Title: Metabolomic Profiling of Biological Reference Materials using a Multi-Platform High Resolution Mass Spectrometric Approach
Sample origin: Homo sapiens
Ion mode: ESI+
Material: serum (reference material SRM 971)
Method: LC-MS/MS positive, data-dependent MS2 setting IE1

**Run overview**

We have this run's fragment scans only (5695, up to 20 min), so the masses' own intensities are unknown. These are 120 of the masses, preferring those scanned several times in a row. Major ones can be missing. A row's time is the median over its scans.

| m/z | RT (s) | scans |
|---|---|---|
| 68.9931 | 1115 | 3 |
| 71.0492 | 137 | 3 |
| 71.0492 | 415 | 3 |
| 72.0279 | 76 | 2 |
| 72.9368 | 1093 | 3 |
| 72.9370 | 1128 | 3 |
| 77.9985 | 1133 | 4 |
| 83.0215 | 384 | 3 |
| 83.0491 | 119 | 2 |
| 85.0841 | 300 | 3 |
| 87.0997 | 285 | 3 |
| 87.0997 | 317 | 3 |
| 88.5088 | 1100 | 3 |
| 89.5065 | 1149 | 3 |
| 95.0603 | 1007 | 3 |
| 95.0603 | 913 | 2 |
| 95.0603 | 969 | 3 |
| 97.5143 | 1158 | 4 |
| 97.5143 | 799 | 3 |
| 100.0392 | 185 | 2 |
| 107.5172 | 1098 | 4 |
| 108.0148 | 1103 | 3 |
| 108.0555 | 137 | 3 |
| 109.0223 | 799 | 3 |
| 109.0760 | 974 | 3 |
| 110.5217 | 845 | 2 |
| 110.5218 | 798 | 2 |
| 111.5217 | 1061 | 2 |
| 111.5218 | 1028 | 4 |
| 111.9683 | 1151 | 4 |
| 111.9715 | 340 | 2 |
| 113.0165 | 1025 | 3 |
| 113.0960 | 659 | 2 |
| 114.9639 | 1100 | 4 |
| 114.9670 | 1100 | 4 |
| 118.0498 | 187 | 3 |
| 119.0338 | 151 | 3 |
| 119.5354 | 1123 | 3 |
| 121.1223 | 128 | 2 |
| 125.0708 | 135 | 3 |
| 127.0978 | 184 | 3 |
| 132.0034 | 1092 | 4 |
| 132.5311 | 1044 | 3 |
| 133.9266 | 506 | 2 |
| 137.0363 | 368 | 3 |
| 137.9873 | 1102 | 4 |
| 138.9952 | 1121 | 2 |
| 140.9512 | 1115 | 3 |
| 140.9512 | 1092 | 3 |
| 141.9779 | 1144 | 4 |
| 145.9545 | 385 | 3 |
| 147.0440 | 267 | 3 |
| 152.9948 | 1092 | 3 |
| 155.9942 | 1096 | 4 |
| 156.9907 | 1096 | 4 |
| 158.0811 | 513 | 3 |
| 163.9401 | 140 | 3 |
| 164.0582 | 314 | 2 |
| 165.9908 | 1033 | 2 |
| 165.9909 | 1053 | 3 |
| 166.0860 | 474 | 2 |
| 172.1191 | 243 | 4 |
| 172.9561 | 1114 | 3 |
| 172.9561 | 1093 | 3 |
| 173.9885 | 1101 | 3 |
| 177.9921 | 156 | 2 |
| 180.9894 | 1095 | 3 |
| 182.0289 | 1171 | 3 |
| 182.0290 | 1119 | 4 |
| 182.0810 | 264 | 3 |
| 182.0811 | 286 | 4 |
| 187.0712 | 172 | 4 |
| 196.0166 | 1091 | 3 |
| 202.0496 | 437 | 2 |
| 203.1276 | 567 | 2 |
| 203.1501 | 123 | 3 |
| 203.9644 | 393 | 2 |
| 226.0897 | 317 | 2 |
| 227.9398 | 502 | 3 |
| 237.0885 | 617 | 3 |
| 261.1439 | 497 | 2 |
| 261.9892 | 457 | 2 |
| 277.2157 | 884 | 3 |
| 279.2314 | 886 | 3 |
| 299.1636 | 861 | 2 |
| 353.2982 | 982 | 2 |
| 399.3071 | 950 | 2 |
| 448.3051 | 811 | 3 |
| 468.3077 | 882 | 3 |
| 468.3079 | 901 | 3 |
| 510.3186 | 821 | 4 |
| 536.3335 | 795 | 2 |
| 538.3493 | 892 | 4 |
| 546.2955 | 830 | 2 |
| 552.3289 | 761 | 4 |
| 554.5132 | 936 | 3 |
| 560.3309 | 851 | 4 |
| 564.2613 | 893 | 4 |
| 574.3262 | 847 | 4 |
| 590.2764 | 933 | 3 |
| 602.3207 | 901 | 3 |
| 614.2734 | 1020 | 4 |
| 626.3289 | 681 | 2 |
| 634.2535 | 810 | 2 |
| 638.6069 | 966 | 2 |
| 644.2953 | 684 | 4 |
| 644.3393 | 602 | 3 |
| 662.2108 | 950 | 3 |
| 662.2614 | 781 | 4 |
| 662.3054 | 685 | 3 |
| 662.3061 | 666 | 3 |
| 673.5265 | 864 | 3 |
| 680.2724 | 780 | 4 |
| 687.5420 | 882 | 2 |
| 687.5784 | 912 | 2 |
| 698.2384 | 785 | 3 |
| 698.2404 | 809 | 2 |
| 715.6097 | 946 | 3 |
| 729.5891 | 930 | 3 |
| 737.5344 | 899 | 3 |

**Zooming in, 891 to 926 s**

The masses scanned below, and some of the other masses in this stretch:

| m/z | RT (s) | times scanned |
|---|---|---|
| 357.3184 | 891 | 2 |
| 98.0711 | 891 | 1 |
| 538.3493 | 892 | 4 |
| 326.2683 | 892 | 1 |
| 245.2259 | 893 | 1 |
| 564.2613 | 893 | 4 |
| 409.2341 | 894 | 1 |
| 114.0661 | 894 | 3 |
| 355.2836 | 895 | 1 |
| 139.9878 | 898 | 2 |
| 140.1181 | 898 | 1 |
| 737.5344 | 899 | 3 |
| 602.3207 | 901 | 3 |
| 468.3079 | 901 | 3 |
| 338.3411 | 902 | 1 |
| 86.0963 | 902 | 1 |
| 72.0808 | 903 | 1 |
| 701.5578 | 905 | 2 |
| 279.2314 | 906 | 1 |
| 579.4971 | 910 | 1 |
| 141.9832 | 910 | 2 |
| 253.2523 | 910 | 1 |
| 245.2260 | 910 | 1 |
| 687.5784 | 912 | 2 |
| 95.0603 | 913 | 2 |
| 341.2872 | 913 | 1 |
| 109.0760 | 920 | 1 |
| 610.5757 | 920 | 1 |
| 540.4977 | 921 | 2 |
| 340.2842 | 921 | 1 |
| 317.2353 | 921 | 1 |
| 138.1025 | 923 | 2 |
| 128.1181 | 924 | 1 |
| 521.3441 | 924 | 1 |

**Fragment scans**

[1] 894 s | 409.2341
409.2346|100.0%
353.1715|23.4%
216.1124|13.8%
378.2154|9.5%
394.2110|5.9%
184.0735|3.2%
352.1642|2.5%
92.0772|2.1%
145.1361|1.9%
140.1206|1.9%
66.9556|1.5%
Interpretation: Mass differences fit C4H8 to 353.1715. Candidate ion formulas, none certain: C24H34NaO4+, score 0.13. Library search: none.

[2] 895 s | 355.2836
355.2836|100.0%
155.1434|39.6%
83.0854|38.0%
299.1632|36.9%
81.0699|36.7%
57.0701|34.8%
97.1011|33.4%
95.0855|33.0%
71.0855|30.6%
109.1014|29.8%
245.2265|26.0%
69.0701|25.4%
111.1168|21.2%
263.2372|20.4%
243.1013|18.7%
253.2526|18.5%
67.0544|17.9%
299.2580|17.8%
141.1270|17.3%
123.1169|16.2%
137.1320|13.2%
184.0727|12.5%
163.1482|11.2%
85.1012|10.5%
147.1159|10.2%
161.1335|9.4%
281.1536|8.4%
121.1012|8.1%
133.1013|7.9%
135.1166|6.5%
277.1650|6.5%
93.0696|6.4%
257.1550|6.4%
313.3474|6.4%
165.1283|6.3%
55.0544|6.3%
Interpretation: Low-mass fragments fit 163.1482 C12H19+, 155.1434 C10H19O+, 141.1270 C9H17O+, 137.1320 C10H17+, 135.1166 C10H15+, 133.1013 C10H13+, 123.1169 C9H15+, 121.1012 C9H13+, 111.1168 C8H15+, 109.1014 C8H13+, 97.1011 C7H13+, 95.0855 C7H11+, 93.0696 C7H9+, 85.1012 C6H13+, 83.0854 C6H11+, 81.0699 C6H9+, 71.0855 C5H11+, 69.0701 C5H9+, 67.0544 C5H7+, 57.0701 C4H9+, 55.0544 C4H7+. No confident formula. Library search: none.

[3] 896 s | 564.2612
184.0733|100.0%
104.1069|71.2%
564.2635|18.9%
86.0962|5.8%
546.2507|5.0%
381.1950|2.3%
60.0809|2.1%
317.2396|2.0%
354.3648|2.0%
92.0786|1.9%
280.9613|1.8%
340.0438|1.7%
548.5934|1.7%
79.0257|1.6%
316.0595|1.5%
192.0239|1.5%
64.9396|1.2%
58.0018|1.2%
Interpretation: Low-mass fragments fit 104.1069 C5H14NO+, 86.0962 C5H12N+. No confident formula. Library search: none.

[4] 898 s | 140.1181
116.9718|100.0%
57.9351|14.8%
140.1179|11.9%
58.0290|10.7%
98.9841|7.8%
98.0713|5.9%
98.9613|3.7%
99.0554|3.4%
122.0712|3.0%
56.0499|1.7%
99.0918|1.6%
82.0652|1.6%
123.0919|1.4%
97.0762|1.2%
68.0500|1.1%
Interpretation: Ion formula probably C7H14N3+. Much of the strong signal is not assigned to this ion.

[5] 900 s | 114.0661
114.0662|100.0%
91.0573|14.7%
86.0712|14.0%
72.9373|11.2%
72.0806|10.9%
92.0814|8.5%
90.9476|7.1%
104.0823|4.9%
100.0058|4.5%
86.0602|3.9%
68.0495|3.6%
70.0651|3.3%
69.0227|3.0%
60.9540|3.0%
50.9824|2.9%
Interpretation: The ion is C4H8N3O+.

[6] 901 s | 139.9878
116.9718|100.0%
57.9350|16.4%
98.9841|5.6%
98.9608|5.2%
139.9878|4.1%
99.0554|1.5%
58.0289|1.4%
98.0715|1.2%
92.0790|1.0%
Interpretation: Reads as inorganic or metal-containing ion. A better scan would help confirm this.

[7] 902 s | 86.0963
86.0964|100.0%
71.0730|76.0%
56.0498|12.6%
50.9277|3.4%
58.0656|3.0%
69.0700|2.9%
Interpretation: The ion is C5H12N+. A better scan would help confirm this.
Assigned peaks:
- 86.0964 precursor
- 56.0498 C3H6N+ (C2H6 lost)

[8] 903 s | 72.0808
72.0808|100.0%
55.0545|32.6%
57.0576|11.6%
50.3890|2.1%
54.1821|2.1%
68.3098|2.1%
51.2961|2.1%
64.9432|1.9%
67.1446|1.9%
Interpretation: Ion C4H10N+, likely [M+H]+ of C4H9N; structure open.
Candidates for C4H9N [M+H]+, with the chance of each:
- Pyrrolidine, C1CCNC1 (34%)
- something else (66%)
Assigned peaks:
- 72.0808 precursor
- 55.0545 C4H7+ (NH3 lost)

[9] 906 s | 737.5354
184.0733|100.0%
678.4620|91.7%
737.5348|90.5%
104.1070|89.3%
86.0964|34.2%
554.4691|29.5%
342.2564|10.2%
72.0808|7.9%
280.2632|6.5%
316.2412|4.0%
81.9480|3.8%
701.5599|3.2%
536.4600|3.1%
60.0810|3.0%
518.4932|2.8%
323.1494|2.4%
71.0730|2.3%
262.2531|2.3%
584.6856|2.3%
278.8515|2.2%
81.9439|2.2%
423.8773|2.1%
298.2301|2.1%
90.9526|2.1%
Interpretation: Mass differences fit C3H9N to 678.4620. Low-mass fragments fit 104.1070 C5H14NO+, 86.0964 C5H12N+, 72.0808 C4H10N+. No confident formula. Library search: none.

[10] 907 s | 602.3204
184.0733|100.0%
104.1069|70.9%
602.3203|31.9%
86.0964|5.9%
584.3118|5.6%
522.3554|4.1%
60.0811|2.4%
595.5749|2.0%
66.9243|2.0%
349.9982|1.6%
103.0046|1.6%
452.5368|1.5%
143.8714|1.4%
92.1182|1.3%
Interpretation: Candidate ion formulas, none certain: C26H54NO10P2+, score 0.61; C31H50NNaO7P+, score 0.35. Top candidate: [M+H]+ of C26H53NO10P2. Under C26H54NO10P2+: peaks explained: 584.3118 C26H52NO9P2+, 522.3554 C26H53NO7P+, 184.0733 C5H15NO4P+, 104.1069 C5H14NO+, 86.0964 C5H12N+. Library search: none.

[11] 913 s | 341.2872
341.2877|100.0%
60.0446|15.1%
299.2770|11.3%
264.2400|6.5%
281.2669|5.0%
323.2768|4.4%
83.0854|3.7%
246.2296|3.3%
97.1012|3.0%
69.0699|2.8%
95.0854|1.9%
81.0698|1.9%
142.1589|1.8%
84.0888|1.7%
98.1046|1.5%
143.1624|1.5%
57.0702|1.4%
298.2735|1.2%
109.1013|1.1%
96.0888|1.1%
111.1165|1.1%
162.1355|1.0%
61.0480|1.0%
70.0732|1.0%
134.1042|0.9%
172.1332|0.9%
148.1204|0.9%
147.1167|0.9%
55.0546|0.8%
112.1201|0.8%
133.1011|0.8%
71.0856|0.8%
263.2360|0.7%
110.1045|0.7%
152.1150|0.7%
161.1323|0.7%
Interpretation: Ion formula probably C20H38NO3+. What was isolated is the M+1 isotope of that ion.

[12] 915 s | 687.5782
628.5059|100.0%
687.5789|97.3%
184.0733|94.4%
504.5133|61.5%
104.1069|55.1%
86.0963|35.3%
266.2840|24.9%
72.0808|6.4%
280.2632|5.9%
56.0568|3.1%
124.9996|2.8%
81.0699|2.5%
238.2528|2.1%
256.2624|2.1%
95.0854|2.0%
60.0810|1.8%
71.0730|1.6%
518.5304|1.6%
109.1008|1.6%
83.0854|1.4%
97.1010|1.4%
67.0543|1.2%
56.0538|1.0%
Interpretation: Probably SM 34:0;O2, C39H81N2O6P, as [M+H-H2O]+.
Assigned peaks:
- 687.5789 precursor
- 628.5059 C36H71NO5P+ (C3H9N lost)
- 504.5133 C34H66NO+ (C5H14NO4P lost)
- 280.2632 C18H34NO+
- 266.2840 C18H36N+
- 184.0733 C5H15NO4P+
- 104.1069 C5H14NO+
- 86.0963 C5H12N+
- 72.0808 C4H10N+

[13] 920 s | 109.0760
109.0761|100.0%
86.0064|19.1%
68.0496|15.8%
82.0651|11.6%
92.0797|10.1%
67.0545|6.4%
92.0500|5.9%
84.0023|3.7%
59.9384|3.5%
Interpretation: The ion is C6H9N2+. Class: Diazines.
Assigned peaks:
- 109.0761 precursor
- 92.0500 C6H6N+ (NH3 lost)
- 82.0651 C5H8N+ (HCN lost)
- 68.0496 C4H6N+ (C2H3N lost)
- 67.0545 C5H7+ (CH2N2 lost)

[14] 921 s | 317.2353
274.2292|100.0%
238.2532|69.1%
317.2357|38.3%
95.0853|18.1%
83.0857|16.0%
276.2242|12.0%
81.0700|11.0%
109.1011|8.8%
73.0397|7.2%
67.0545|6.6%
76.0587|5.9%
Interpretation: Mass differences fit HNCO to 274.2292. Low-mass fragments fit 109.1011 C8H13+, 95.0853 C7H11+, 83.0857 C6H11+, 81.0700 C6H9+, 73.0397 C2H5N2O+, 67.0545 C5H7+. No confident formula. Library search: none.

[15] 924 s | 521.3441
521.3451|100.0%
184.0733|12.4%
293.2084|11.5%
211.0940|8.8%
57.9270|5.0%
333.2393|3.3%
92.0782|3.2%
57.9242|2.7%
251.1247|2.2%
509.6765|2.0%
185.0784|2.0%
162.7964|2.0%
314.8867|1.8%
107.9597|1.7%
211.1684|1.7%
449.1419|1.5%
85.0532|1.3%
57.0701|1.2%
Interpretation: Low-mass fragments fit 57.0701 C4H9+. Candidate ion formulas, none certain: C28H50NaO7+, score 0.12. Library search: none.

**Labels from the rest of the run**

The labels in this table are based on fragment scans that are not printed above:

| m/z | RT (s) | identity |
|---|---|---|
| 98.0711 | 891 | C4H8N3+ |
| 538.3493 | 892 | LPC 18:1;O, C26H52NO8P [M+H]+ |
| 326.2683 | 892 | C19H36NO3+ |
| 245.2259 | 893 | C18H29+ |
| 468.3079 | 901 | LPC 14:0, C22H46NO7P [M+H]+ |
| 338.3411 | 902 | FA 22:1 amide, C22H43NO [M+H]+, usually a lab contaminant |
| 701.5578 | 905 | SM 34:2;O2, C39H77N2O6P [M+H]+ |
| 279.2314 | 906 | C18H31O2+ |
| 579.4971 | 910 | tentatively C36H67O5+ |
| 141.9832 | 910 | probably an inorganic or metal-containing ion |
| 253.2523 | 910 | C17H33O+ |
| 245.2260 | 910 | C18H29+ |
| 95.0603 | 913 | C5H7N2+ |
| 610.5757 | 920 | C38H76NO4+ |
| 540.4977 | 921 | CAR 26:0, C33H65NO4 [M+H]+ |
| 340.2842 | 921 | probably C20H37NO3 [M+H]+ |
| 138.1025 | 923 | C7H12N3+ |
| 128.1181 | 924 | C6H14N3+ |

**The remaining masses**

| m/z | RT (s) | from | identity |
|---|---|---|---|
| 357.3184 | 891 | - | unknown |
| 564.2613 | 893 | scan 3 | unknown |
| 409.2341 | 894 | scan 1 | unknown |
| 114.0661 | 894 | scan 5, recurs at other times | probably C4H8N3O+ (perhaps background, or a peak's tail) |
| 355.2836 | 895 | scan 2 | unknown |
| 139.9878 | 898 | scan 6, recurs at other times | probably an inorganic or metal-containing ion (perhaps background, or a peak's tail) |
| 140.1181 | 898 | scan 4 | tentatively C7H14N3+ (the spectrum may be mixed) |
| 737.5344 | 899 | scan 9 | unknown |
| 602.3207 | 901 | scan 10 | unknown |
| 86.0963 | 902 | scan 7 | probably C5H12N+ |
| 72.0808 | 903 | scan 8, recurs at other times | probably C4H9N [M+H]+ (perhaps background, or a peak's tail) |
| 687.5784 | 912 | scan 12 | likely SM 34:0;O2, C39H81N2O6P [M+H-H2O]+ |
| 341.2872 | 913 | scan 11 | perhaps an isotope peak of C20H38NO3+ |
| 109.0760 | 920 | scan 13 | C6H9N2+ |
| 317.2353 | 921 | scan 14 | unknown |
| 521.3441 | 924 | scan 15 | unknown |